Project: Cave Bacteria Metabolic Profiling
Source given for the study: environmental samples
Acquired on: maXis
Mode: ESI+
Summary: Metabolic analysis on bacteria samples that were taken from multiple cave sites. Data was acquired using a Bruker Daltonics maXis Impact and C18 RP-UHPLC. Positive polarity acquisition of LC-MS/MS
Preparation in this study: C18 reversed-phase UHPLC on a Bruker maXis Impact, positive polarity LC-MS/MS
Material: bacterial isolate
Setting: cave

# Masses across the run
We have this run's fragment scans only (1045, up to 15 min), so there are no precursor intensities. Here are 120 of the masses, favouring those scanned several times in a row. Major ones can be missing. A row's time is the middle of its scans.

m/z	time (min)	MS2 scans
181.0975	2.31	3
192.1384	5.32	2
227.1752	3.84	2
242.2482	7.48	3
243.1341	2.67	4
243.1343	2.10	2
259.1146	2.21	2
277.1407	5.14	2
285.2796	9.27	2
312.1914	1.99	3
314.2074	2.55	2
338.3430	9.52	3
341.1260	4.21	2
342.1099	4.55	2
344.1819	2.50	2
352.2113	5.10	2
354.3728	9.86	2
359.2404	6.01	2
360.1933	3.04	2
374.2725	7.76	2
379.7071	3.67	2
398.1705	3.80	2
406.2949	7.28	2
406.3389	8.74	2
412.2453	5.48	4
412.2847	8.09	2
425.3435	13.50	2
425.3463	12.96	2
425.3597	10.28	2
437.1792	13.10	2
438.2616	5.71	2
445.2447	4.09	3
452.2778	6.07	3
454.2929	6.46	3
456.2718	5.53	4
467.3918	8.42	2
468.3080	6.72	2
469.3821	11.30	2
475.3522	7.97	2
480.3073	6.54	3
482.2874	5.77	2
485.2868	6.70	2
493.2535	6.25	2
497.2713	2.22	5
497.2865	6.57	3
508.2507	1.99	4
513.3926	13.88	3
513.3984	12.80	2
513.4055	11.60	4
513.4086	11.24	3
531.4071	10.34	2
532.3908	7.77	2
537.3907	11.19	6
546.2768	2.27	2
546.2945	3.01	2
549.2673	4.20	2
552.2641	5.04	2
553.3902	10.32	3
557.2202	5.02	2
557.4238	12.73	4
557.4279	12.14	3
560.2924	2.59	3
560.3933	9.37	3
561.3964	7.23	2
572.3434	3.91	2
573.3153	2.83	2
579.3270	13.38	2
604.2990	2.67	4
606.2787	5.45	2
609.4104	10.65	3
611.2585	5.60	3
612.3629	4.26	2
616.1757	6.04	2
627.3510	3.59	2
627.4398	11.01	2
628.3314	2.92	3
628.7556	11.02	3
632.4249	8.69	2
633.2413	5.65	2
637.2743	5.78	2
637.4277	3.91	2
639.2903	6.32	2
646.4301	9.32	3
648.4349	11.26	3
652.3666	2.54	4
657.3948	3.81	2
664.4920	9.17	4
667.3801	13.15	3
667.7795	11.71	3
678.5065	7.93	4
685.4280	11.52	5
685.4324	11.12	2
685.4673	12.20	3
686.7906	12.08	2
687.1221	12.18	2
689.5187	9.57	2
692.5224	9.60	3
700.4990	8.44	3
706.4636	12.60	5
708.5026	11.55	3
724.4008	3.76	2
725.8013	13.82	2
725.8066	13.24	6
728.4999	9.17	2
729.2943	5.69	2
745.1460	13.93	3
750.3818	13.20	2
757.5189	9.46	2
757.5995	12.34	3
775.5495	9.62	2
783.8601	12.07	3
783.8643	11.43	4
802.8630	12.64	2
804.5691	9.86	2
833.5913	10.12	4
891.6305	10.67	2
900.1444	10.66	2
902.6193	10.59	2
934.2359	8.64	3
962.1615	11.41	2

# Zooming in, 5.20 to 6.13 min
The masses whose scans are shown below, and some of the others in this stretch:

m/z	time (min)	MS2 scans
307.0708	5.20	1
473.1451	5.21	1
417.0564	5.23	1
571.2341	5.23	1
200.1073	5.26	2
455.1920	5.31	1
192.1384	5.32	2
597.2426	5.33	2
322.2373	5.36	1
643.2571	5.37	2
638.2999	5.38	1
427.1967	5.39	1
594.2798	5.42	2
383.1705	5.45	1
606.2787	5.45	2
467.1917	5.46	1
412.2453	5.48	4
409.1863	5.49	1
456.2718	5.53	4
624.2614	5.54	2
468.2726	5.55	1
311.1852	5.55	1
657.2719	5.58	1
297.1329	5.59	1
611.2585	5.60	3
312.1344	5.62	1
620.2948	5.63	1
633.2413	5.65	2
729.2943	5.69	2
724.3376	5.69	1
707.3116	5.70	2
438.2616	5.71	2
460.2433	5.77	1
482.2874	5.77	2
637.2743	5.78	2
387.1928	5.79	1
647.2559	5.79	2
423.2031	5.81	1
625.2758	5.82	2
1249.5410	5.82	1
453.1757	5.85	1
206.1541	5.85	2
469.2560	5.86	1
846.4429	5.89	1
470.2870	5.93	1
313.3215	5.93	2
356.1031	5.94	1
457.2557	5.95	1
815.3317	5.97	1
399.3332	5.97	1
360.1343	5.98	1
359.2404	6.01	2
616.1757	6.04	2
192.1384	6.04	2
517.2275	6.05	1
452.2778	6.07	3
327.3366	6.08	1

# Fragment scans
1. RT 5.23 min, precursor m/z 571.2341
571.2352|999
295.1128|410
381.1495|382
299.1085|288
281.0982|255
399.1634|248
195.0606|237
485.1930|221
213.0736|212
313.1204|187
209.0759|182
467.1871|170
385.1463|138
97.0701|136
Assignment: No confident match or formula.

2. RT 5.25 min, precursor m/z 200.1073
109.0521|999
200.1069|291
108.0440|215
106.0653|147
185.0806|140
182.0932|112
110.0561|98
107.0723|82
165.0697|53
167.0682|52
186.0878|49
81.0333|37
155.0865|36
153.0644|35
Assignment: Tentatively 3-(4-methylanilino)phenol, Cc1ccc(Nc2cccc(O)c2)cc1 or a related isomer (C13H13NO, [M+H]+). (p = 0.50).
Assigned peaks: 106.0653: C7H8N+ loss of C6H6O; 108.0440: C6H6NO+ loss of C7H8; 165.0697: C13H9+ loss of H2O + NH3; 200.1069: precursor

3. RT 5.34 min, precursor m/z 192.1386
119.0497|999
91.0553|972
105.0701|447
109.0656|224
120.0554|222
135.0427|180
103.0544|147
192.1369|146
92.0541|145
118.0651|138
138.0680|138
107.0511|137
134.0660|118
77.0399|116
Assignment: Likely formula C12H17NO ([M+H]+, ion C12H18NO+). (p = 0.93).
Assigned peaks: 77.0399: C6H5+; 91.0553: C7H7+; 103.0544: C8H7+ loss of C4H11NO; 105.0701: C8H9+ loss of C4H9NO; 109.0656: C7H9O+ loss of C5H9N; 118.0651: C8H8N+ loss of C4H10O; 119.0497: C8H7O+ loss of C4H11N; 192.1369: precursor
Structure candidates for C12H17NO [M+H]+, most likely first: DEET, CCN(CC)C(=O)c1cccc(C)c1 0.26; something else 0.74

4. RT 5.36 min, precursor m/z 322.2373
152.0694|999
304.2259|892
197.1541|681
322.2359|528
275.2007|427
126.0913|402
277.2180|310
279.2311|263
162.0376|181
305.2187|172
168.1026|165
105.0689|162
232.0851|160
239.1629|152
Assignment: Best ion formula, uncertain: C19H32NO3+. (p = 0.90).
Assigned peaks: 105.0689: C8H9+; 126.0913: C7H12NO+; 152.0694: C8H10NO2+; 168.1026: C9H14NO2+; 197.1541: C12H21O2+; 239.1629: C14H23O3+ loss of C5H9N; 275.2007: C18H27O2+ loss of CH5NO; 277.2180: C18H29O2+ loss of CH3NO; 279.2311: C18H31O2+ loss of HNCO; 304.2259: C19H30NO2+ loss of H2O; 322.2359: precursor

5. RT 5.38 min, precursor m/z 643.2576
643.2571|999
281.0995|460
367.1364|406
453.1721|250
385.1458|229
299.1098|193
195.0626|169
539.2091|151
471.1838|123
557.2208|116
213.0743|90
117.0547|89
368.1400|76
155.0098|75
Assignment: Likely CC(O)CC(=O)OC(C)CC(=O)OC(C)CC(=O)OC(C)CC(=O)OC(C)CC(=O)OC(C)CC(=O)OC(C)CC(=O)O (C28H44O15, [M+Na]+). (p = 0.78).
Assigned peaks: 117.0547: C5H9O3+; 195.0626: C8H12NaO4+; 643.2571: precursor
Structure candidates for C28H44O15 [M+Na]+, most likely first: CC(O)CC(=O)OC(C)CC(=O)OC(C)CC(=O)OC(C)CC(=O)OC(C)CC(=O)OC(C)CC(=O)OC(C)CC(=O)O 0.78; something else 0.22

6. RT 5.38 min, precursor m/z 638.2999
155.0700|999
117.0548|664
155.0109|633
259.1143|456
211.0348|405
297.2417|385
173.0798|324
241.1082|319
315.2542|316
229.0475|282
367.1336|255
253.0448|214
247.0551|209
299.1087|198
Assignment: Appears at about the same time as scan 5, and together they fit one molecule, C28H44O15, as [M+Na]+ there and [M+NH4]+ here. The ion is then C28H48NO15+.
Assigned peaks: 117.0548: C5H9O3+; 155.0700: C8H11O3+; 173.0798: C8H13O4+; 229.0475: C13H9O4+; 241.1082: C12H17O5+; 259.1143: C19H15O+; 297.2417: C18H33O3+; 299.1087: C21H15O2+; 315.2542: C18H35O4+

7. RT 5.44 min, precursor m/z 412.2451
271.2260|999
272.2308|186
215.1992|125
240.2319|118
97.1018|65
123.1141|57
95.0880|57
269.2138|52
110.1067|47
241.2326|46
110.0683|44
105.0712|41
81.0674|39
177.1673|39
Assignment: lysophosphatidylethanolamine; LPE 13:0; C18H38NO7P; [M+H]+.
Assigned peaks: 97.1018: C7H13+; 105.0712: C8H9+; 215.1992: C13H27O2+; 240.2319: C15H30NO+; 269.2138: C16H29O3+; 271.2260: C16H31O3+

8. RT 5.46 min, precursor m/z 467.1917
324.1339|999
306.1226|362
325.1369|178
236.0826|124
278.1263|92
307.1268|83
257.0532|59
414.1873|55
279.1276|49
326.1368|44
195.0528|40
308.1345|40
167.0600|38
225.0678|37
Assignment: Likely formula C24H26N4O6 ([M+H]+, ion C24H27N4O6+). (p = 0.95). Class: Carboxylic acids and derivatives.
Assigned peaks: 236.0826: C14H10N3O+; 279.1276: C9H19N4O6+; 306.1226: C18H16N3O2+; 324.1339: C18H18N3O3+
Structure candidates for C24H26N4O6 [M+H]+, most likely first: CC(C)CC(NC(=O)c1nc(C(=O)O)cc2c1[nH]c1ccccc12)C(=O)N1CCCC1C(=O)O (in silico) 0.12; something else 0.88

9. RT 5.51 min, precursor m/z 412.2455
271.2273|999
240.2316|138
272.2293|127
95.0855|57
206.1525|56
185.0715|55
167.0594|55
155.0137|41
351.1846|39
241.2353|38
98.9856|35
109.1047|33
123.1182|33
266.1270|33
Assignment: LPE 13:0, C18H38NO7P, [M+H]+; lysophosphatidylethanolamine by its class-specific fragments.
Assigned peaks: 95.0855: C7H11+; 206.1525: C13H20NO+; 240.2316: C15H30NO+; 271.2273: C16H31O3+

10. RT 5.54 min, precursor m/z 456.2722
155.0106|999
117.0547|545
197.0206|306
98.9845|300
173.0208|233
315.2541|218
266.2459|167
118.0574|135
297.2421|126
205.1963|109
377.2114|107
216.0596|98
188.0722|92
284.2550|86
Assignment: The ion is C20H43NO8P+. (p = 0.98).
Assigned peaks: 98.9845: H4O4P+; 117.0547: C5H9O3+; 155.0106: C3H8O5P+; 173.0208: C3H10O6P+; 188.0722: C11H10NO2+; 197.0206: C5H10O6P+; 205.1963: C15H25+; 266.2459: C17H32NO+; 297.2421: C18H33O3+; 315.2541: C18H35O4+; 377.2114: C18H34O6P+

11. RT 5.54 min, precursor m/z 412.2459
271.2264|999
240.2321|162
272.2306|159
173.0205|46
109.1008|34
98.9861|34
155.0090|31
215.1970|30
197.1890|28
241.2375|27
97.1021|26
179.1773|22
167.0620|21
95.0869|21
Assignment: lysophosphatidylethanolamine; LPE 13:0; C18H38NO7P; [M+H]+.
Assigned peaks: 173.0205: C3H10O6P+; 240.2321: C15H30NO+; 271.2264: C16H31O3+

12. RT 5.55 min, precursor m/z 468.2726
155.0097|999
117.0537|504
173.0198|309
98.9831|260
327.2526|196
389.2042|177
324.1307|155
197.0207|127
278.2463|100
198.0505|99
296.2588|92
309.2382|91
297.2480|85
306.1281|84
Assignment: Neutral losses: C2H8NO4P to 327.2526. By mass alone: 117.0537 C5H9O3+.

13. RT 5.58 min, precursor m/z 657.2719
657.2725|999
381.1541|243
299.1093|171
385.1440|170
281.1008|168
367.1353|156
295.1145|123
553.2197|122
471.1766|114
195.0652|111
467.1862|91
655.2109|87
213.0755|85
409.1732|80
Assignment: Likely formula C29H46O15 ([M+Na]+, ion C29H46NaO15+). A better scan would help confirm this. (p = 0.81).
Assigned peaks: 195.0652: C10H11O4+; 385.1440: C16H26NaO9+; 409.1732: C17H29O11+; 553.2197: C25H38NaO12+; 657.2725: precursor
Structure candidates for C29H46O15 [M+Na]+, most likely first: COC(=O)CC(C)OC(=O)CC(C)OC(=O)CC(C)OC(=O)CC(C)OC(=O)CC(C)OC(=O)CC(C)OC(=O)CC(C)O (in silico) 0.11; something else 0.89

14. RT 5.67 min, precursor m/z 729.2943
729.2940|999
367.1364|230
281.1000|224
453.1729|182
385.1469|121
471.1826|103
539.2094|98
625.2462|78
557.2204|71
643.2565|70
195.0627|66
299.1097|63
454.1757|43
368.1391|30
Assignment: Likely formula C32H50O17 ([M+Na]+, ion C32H50NaO17+). (p = 0.97). Class: Carboxylic acids and derivatives.
Assigned peaks: 195.0627: C8H12NaO4+; 729.2940: precursor
Structure candidates for C32H50O17 [M+Na]+, most likely first: CC(O)CC(=O)OC(C)CC(=O)OC(C)CC(=O)OC(C)CC(=O)OC(C)CC(=O)OC(C)CC(=O)OC(C)CC(=O)OC(C)CC(=O)O (in silico) 0.23; something else 0.77

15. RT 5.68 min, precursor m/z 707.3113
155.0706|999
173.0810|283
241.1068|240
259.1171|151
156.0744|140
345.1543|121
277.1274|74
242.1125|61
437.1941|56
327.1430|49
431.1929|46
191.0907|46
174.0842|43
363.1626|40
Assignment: Appears at about the same time as scan 14, and together they fit one molecule, C32H50O17, as [M+Na]+ there and [M+H]+ here. That would make the ion C32H51O17+.
Assigned peaks: 155.0706: C8H11O3+; 173.0810: C8H13O4+; 191.0907: C8H15O5+; 241.1068: C12H17O5+; 259.1171: C12H19O6+; 277.1274: C12H21O7+; 327.1430: C16H23O7+; 345.1543: C16H25O8+; 431.1929: C20H31O10+
Structure candidates for C32H50O17 [M+H]+, most likely first: CC(O)CC(=O)OC(C)CC(=O)OC(C)CC(=O)OC(C)CC(=O)OC(C)CC(=O)OC(C)CC(=O)OC(C)CC(=O)OC(C)CC(=O)O (in silico) 0.21; CCC(O)C(=O)OC(CC)C(=O)OC(CC)C(=O)OC(CC)C(=O)OC(CC)C(=O)OC(CC)C(=O)OC(CC)C(=O)OC(CC)C(=O)O 0.05; something else 0.74

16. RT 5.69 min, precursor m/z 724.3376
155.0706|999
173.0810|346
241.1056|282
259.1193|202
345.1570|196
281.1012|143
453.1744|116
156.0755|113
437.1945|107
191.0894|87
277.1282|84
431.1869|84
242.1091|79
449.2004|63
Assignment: Appears at about the same time as scan 14, and together they fit one molecule, C32H50O17, as [M+Na]+ there and [M+NH4]+ here. That would make the ion C32H54NO17+.
Assigned peaks: 155.0706: C8H11O3+; 173.0810: C8H13O4+; 191.0894: C8H15O5+; 241.1056: C12H17O5+; 259.1193: C12H19O6+; 277.1282: C12H21O7+; 281.1012: C14H17O6+; 431.1869: C20H31O10+; 449.2004: C20H33O11+
Structure candidates for C32H50O17 [M+NH4]+, most likely first: CC(O)CC(=O)OC(C)CC(=O)OC(C)CC(=O)OC(C)CC(=O)OC(C)CC(=O)OC(C)CC(=O)OC(C)CC(=O)OC(C)CC(=O)O (in silico) 0.24; something else 0.76

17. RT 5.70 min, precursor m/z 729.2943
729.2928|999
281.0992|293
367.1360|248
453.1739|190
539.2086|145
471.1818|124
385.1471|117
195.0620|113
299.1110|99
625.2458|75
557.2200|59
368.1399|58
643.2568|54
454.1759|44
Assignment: Likely formula C32H50O17 ([M+Na]+, ion C32H50NaO17+). (p = 0.97).
Assigned peaks: 195.0620: C8H12NaO4+; 729.2928: precursor
Structure candidates for C32H50O17 [M+Na]+, most likely first: CC(O)CC(=O)OC(C)CC(=O)OC(C)CC(=O)OC(C)CC(=O)OC(C)CC(=O)OC(C)CC(=O)OC(C)CC(=O)OC(C)CC(=O)O (in silico) 0.23; something else 0.77

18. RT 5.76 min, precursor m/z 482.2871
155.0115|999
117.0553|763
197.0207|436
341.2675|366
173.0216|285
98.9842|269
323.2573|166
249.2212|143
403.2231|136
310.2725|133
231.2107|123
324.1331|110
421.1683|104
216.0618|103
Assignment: The ion is C22H45NO8P+. (p = 1.00).
Assigned peaks: 98.9842: H4O4P+; 117.0553: C5H9O3+; 197.0207: C5H10O6P+; 216.0618: C5H15NO6P+; 231.2107: C17H27+; 249.2212: C17H29O+; 310.2725: C19H36NO2+; 323.2573: C20H35O3+; 341.2675: C20H37O4+; 403.2231: C20H36O6P+

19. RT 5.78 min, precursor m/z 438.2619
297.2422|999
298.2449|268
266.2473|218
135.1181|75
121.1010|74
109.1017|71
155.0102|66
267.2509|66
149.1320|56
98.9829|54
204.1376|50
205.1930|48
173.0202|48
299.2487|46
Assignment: [M+H]+ of LPE 15:1, C20H40NO7P (rule-based lipid annotation).
Assigned peaks: 98.9829: H4O4P+; 109.1017: C8H13+; 121.1010: C9H13+; 135.1181: C10H15+; 149.1320: C11H17+; 155.0102: C3H8O5P+; 173.0202: C3H10O6P+; 204.1376: C13H18NO+; 205.1930: C15H25+; 266.2473: C17H32NO+; 297.2422: C18H33O3+

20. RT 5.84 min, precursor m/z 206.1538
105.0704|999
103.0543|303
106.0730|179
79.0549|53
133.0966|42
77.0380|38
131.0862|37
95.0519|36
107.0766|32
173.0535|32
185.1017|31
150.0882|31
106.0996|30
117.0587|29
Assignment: The ion is C13H20NO+. A better scan would help confirm this. (p = 0.98).
Assigned peaks: 79.0549: C6H7+; 103.0543: C8H7+; 105.0704: C8H9+

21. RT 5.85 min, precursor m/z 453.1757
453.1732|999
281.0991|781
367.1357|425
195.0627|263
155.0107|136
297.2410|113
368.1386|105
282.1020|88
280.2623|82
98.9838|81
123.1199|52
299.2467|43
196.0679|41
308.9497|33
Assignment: Likely formula C20H30O10 ([M+Na]+, ion C20H30NaO10+). (p = 0.92).
Assigned peaks: 195.0627: C8H12NaO4+; 453.1732: precursor
Structure candidates for C20H30O10 [M+Na]+, most likely first: CC1CC(=O)OC(C)CC(=O)OC(C)CC(=O)OC(C)CC(=O)OC(C)CC(=O)O1 0.51; CCC1OC(=O)C(CC)OC(=O)C(CC)OC(=O)C(CC)OC(=O)C(CC)OC1=O 0.04; something else 0.45

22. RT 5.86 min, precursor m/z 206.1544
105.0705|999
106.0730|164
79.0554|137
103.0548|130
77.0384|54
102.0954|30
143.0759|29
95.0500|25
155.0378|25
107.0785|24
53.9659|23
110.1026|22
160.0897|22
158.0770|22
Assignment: The ion is C13H20NO+. (p = 1.00).
Assigned peaks: 77.0384: C6H5+; 79.0554: C6H7+; 103.0548: C8H7+; 105.0705: C8H9+

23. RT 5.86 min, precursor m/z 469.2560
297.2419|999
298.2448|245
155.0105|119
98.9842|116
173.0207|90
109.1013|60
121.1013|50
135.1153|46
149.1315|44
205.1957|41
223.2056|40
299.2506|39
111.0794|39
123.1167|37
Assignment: Tentatively the lipid LPG 15:1 (C21H41O9P, [M+H]+). (p = 0.52).
Assigned peaks: 98.9842: H4O4P+; 109.1013: C8H13+; 121.1013: C9H13+; 135.1153: C10H15+; 149.1315: C11H17+; 155.0105: C3H8O5P+; 173.0207: C3H10O6P+; 205.1957: C15H25+; 297.2419: C18H33O3+

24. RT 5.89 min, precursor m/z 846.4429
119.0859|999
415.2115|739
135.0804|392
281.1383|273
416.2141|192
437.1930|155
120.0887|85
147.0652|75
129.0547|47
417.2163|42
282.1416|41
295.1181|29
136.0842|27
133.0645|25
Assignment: Best ion formula, uncertain: C48H64NO12+. This ion alone may not settle the call. (p = 0.64).
Assigned peaks: 119.0859: C9H11+; 129.0547: C6H9O3+; 135.0804: C9H11O+; 147.0652: C6H11O4+; 281.1383: C15H21O5+; 415.2115: C24H31O6+

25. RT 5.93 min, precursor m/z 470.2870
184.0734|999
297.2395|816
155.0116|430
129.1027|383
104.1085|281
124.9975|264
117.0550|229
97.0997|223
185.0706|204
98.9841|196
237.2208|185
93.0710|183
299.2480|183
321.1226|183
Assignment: By mass alone: 104.1085 C5H14NO+, 97.0997 C7H13+, 93.0710 C7H9+.

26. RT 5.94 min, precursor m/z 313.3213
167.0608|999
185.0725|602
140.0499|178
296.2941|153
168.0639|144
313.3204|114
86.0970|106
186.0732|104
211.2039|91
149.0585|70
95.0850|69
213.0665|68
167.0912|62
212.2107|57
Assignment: Best ion formula, uncertain: C19H41N2O+.

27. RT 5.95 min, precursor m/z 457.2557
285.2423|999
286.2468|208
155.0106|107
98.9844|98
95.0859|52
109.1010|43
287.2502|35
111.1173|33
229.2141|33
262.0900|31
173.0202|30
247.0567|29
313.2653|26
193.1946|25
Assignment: Tentatively the lipid LPG 14:0 (C20H41O9P, [M+H]+). (p = 0.66).
Assigned peaks: 95.0859: C7H11+; 98.9844: H4O4P+; 109.1010: C8H13+; 155.0106: C3H8O5P+; 285.2423: C17H33O3+

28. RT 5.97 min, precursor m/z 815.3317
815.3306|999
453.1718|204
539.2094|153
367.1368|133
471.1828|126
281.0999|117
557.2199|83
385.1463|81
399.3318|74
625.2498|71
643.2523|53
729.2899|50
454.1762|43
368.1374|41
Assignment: Likely CC(O)CC(=O)OC(C)CC(=O)OC(C)CC(=O)OC(C)CC(=O)OC(C)CC(=O)OC(C)CC(=O)OC(C)CC(=O)OC(C)CC(=O)OC(C)CC(=O)O (C36H56O19, [M+Na]+). (p = 0.75).
Structure candidates for C36H56O19 [M+Na]+, most likely first: CC(O)CC(=O)OC(C)CC(=O)OC(C)CC(=O)OC(C)CC(=O)OC(C)CC(=O)OC(C)CC(=O)OC(C)CC(=O)OC(C)CC(=O)OC(C)CC(=O)O 0.75; something else 0.25

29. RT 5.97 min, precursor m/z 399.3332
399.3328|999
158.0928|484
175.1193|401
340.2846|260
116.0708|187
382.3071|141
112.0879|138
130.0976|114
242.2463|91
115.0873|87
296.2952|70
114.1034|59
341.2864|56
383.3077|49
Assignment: The ion is C21H43N4O3+. (p = 1.00).
Assigned peaks: 112.0879: C5H10N3+; 114.1034: C5H12N3+; 115.0873: C5H11N2O+; 116.0708: C5H10NO2+; 130.0976: C5H12N3O+; 158.0928: C6H12N3O2+; 175.1193: C6H15N4O2+; 242.2463: C15H32NO+; 296.2952: C19H38NO+; 340.2846: C20H38NO3+ loss of CH5N3; 382.3071: C21H40N3O3+ loss of NH3; 399.3328: precursor

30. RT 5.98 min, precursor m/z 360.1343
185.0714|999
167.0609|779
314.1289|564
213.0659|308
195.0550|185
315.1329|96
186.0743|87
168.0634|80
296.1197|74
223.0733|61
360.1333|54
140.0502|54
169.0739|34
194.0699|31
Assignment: Likely O=C(NC(Cc1ccccc1)C(=O)O)c1nccc2c1[nH]c1ccccc12 (C21H17N3O3, [M+H]+). (p = 0.73).
Assigned peaks: 140.0502: C10H6N+; 167.0609: C11H7N2+ from *c1nccc2c1[nH]c1ccccc12; 185.0714: C11H9N2O+; 195.0550: C12H7N2O+ from *C(=O)c1nccc2c1[nH]c1ccccc12; 213.0659: C12H9N2O2+; 296.1197: C20H14N3+ loss of CH2O2 + H2O; 314.1289: C20H16N3O+ loss of CH2O2; 360.1333: precursor
Structure candidates for C21H17N3O3 [M+H]+, most likely first: O=C(NC(Cc1ccccc1)C(=O)O)c1nccc2c1[nH]c1ccccc12 0.73; O=C(NC(Cc1ccccc1)C(=O)O)c1cc2c(cn1)[nH]c1ccccc12 0.06; something else 0.21

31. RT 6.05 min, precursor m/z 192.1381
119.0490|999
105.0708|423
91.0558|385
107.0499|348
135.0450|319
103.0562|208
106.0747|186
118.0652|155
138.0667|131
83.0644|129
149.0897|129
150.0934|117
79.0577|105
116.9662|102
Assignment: Likely formula C12H17NO ([M+H]+, ion C12H18NO+). (p = 0.95).
Assigned peaks: 91.0558: C7H7+; 105.0708: C8H9+ loss of C4H9NO; 107.0499: C7H7O+ loss of C5H11N; 118.0652: C8H8N+ loss of C4H10O; 119.0490: C8H7O+ loss of C4H11N
Structure candidates for C12H17NO [M+H]+, most likely first: DEET, CCN(CC)C(=O)c1cccc(C)c1 0.35; something else 0.65

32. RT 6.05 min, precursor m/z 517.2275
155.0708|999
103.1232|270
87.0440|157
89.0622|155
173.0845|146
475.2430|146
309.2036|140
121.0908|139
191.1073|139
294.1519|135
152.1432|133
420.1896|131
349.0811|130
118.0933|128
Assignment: Best ion formula, uncertain: C24H37O12+. This ion alone may not settle the call. Some main peaks are unassigned, so the spectrum may be mixed.

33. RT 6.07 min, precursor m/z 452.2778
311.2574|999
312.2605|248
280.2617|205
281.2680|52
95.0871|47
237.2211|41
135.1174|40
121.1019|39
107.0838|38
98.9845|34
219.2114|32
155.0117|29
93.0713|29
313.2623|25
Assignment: lysophosphatidylethanolamine; LPE 16:1; C21H42NO7P; [M+H]+. The chain is known only by its carbons and double bonds.
Assigned peaks: 95.0871: C7H11+; 135.1174: C10H15+; 237.2211: C16H29O+; 280.2617: C18H34NO+; 311.2574: C19H35O3+

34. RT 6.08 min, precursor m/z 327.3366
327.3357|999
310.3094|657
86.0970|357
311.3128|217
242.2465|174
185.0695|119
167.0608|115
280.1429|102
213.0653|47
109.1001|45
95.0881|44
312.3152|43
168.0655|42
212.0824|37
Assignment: Tentatively N-(12-aminododecyl)octanamide, CCCCCCCC(=O)NCCCCCCCCCCCCN or a related isomer (C20H42N2O, [M+H]+). (p = 0.52).
Assigned peaks: 86.0970: C5H12N+; 109.1001: C8H13+; 242.2465: C15H32NO+ loss of C5H11N; 310.3094: C20H40NO+ loss of NH3; 327.3357: precursor

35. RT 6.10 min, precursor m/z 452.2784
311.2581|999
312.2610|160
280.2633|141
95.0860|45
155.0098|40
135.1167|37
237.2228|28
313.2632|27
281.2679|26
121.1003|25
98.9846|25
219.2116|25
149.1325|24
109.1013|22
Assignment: Level 3: LPE 16:1 | C21H42NO7P | [M+H]+.
Assigned peaks: 95.0860: C7H11+; 155.0098: C3H8O5P+; 280.2633: C18H34NO+; 311.2581: C19H35O3+

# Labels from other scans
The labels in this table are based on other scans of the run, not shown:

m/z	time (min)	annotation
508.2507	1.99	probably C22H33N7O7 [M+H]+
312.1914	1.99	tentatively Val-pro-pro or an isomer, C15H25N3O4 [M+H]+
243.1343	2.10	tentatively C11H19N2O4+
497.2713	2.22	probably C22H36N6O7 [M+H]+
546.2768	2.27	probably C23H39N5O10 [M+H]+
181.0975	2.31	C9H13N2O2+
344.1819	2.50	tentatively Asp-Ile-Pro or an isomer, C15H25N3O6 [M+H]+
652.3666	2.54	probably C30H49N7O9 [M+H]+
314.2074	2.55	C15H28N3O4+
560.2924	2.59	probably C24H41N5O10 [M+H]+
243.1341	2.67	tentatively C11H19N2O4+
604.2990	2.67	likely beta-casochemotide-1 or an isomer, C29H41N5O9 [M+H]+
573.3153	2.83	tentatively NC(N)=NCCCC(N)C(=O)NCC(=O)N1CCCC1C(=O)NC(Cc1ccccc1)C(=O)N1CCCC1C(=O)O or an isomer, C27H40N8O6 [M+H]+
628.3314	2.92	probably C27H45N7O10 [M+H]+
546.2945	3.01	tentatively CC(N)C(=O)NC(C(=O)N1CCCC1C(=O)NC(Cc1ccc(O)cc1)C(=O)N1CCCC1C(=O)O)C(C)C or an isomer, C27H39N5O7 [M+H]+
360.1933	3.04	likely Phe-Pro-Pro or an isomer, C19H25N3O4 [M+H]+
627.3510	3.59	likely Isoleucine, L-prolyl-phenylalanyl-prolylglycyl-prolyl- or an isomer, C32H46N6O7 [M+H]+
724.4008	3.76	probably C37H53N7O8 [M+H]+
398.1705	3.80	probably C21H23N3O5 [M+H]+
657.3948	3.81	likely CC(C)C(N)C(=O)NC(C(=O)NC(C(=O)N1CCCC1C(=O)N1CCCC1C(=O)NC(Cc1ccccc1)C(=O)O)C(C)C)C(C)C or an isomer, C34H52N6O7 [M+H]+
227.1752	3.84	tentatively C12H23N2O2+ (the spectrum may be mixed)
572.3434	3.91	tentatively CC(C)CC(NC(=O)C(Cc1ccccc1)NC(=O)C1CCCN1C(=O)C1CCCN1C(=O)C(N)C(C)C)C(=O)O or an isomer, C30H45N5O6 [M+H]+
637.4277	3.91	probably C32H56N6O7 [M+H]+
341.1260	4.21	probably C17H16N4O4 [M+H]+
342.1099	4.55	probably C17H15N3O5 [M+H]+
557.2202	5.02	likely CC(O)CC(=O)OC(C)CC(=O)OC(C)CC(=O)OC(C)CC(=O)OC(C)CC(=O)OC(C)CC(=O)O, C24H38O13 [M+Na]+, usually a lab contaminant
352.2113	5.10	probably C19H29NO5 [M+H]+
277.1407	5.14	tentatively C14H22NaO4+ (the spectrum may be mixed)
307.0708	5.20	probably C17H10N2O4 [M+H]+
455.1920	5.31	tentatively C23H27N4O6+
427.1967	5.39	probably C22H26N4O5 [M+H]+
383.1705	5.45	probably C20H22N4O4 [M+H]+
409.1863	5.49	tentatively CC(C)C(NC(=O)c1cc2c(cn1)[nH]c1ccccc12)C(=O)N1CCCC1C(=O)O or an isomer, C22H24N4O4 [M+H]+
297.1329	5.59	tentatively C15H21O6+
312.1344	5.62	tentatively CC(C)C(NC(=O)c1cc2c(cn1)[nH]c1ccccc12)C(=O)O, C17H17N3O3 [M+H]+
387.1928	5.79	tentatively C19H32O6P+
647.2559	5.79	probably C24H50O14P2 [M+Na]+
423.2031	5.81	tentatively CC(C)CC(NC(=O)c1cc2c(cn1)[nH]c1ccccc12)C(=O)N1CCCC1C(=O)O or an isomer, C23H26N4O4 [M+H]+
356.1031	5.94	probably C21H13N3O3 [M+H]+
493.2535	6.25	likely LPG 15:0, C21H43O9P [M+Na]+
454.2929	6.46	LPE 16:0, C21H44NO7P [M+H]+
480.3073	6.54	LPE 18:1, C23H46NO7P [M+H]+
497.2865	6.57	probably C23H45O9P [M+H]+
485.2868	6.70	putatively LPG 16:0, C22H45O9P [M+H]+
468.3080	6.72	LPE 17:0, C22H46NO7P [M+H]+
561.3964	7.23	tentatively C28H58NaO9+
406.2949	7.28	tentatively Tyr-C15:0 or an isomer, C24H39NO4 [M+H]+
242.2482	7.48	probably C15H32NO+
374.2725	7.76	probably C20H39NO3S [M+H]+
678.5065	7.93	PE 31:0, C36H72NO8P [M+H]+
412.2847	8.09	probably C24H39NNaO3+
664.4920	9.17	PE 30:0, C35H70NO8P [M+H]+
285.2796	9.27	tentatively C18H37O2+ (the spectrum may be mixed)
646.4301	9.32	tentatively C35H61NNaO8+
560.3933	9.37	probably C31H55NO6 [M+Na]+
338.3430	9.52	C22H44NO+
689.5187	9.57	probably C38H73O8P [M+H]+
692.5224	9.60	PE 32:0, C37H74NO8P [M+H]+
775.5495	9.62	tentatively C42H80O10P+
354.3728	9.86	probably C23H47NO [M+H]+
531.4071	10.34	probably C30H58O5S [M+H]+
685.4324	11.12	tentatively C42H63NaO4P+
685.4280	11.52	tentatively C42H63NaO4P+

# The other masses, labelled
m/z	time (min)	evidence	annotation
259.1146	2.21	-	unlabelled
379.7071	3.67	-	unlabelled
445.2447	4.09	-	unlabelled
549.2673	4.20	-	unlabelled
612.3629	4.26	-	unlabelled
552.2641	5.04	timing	probably [M+NH4]+ of the molecule that gives 557.2202 (C24H38O13), usually a lab contaminant
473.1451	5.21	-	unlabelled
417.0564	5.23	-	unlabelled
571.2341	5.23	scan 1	unlabelled
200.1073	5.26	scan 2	tentatively 3-(4-methylanilino)phenol or an isomer, C13H13NO [M+H]+
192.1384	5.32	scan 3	probably C12H17NO [M+H]+
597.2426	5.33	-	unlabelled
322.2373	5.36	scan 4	tentatively C19H32NO3+
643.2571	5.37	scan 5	likely CC(O)CC(=O)OC(C)CC(=O)OC(C)CC(=O)OC(C)CC(=O)OC(C)CC(=O)OC(C)CC(=O)OC(C)CC(=O)O, C28H44O15 [M+Na]+, usually a lab contaminant
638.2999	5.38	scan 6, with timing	probably [M+NH4]+ of the molecule that gives 643.2571 (C28H44O15), usually a lab contaminant
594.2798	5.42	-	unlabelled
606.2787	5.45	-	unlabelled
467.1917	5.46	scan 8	probably C24H26N4O6 [M+H]+
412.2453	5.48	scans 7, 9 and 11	LPE 13:0, C18H38NO7P [M+H]+
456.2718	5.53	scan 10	C20H43NO8P+
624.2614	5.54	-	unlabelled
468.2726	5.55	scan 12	unlabelled
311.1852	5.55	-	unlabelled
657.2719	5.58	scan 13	probably C29H46O15 [M+Na]+
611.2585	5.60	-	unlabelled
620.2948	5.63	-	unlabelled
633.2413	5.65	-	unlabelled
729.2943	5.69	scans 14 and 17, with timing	probably [M+Na]+ of the molecule that gives 707.3116 (C32H50O17)
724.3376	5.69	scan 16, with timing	probably [M+NH4]+ of the molecule that gives 707.3116 (C32H50O17)
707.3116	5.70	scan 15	probably C32H50O17 [M+H]+
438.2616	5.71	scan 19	LPE 15:1, C20H40NO7P [M+H]+
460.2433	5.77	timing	probably [M+Na]+ of the molecule that gives 438.2616 (LPE 15:1)
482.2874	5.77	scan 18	C22H45NO8P+
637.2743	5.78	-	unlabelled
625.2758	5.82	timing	probably [M+H]+ of the molecule that gives 647.2559 (C24H50O14P2)
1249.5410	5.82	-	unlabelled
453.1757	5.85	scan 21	probably C20H30O10 [M+Na]+
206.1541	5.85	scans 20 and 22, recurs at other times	probably C13H20NO+ (perhaps background, or a peak's tail)
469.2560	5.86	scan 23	tentatively LPG 15:1, C21H41O9P [M+H]+
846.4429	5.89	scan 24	tentatively C48H64NO12+
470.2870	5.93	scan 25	unlabelled
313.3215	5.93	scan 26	tentatively C19H41N2O+
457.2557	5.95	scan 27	tentatively LPG 14:0, C20H41O9P [M+H]+
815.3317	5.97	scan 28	likely CC(O)CC(=O)OC(C)CC(=O)OC(C)CC(=O)OC(C)CC(=O)OC(C)CC(=O)OC(C)CC(=O)OC(C)CC(=O)OC(C)CC(=O)OC(C)CC(=O)O, C36H56O19 [M+Na]+, usually a lab contaminant
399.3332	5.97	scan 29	C21H43N4O3+
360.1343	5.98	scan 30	likely O=C(NC(Cc1ccccc1)C(=O)O)c1nccc2c1[nH]c1ccccc12, C21H17N3O3 [M+H]+
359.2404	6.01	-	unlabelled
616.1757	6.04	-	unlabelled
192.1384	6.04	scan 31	probably C12H17NO [M+H]+
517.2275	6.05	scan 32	tentatively C24H37O12+ (the spectrum may be mixed)
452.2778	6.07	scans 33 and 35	LPE 16:1, C21H42NO7P [M+H]+
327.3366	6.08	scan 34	tentatively N-(12-aminododecyl)octanamide or an isomer, C20H42N2O [M+H]+, usually a lab contaminant
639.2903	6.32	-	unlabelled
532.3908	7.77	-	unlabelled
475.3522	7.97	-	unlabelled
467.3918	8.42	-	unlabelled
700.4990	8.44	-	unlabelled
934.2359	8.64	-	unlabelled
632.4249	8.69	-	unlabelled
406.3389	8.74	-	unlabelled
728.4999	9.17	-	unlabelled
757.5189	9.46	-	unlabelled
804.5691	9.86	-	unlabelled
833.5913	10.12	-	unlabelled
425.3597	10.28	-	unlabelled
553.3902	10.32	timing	probably [M+Na]+ of the molecule that gives 531.4071 (C30H58O5S)
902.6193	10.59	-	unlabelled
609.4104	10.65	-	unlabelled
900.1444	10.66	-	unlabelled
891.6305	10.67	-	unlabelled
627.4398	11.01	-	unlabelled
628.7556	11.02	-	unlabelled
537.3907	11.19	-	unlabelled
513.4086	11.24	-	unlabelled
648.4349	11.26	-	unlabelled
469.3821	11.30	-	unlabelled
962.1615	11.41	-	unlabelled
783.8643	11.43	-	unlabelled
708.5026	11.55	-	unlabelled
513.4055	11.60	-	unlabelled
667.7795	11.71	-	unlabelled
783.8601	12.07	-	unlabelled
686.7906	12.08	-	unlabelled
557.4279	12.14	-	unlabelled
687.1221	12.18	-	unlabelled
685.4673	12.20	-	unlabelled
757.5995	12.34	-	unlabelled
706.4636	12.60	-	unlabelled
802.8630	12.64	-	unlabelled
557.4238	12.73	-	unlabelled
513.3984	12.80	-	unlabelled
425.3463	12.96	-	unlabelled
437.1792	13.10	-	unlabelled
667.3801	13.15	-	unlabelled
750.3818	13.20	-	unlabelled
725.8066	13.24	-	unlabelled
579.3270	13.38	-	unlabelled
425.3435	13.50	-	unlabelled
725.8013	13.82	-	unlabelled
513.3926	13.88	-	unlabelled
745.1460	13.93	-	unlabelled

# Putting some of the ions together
- At 5.02 min, 2 masses probably come from one molecule, likely CC(O)CC(=O)OC(C)CC(=O)OC(C)CC(=O)OC(C)CC(=O)OC(C)CC(=O)OC(C)CC(=O)O (C24H38O13), usually a lab contaminant: 557.2202 [M+Na]+ and 552.2641 [M+NH4]+.
- At 5.37 min, 2 masses probably come from one molecule, likely CC(O)CC(=O)OC(C)CC(=O)OC(C)CC(=O)OC(C)CC(=O)OC(C)CC(=O)OC(C)CC(=O)OC(C)CC(=O)O (C28H44O15), usually a lab contaminant: 643.2571 [M+Na]+ and 638.2999 [M+NH4]+.
- At 5.70 min, 3 masses probably come from one molecule, C32H50O17: 707.3116 [M+H]+, 729.2943 [M+Na]+ and 724.3376 [M+NH4]+.
- At 5.71 min, 2 masses probably come from one molecule, LPE 15:1 (C20H40NO7P): 438.2616 [M+H]+ and 460.2433 [M+Na]+.
- At 5.79 min, 2 masses probably come from one molecule, C24H50O14P2: 647.2559 [M+Na]+ and 625.2758 [M+H]+.
- At 10.34 min, 2 masses probably come from one molecule, C30H58O5S: 531.4071 [M+H]+ and 553.3902 [M+Na]+.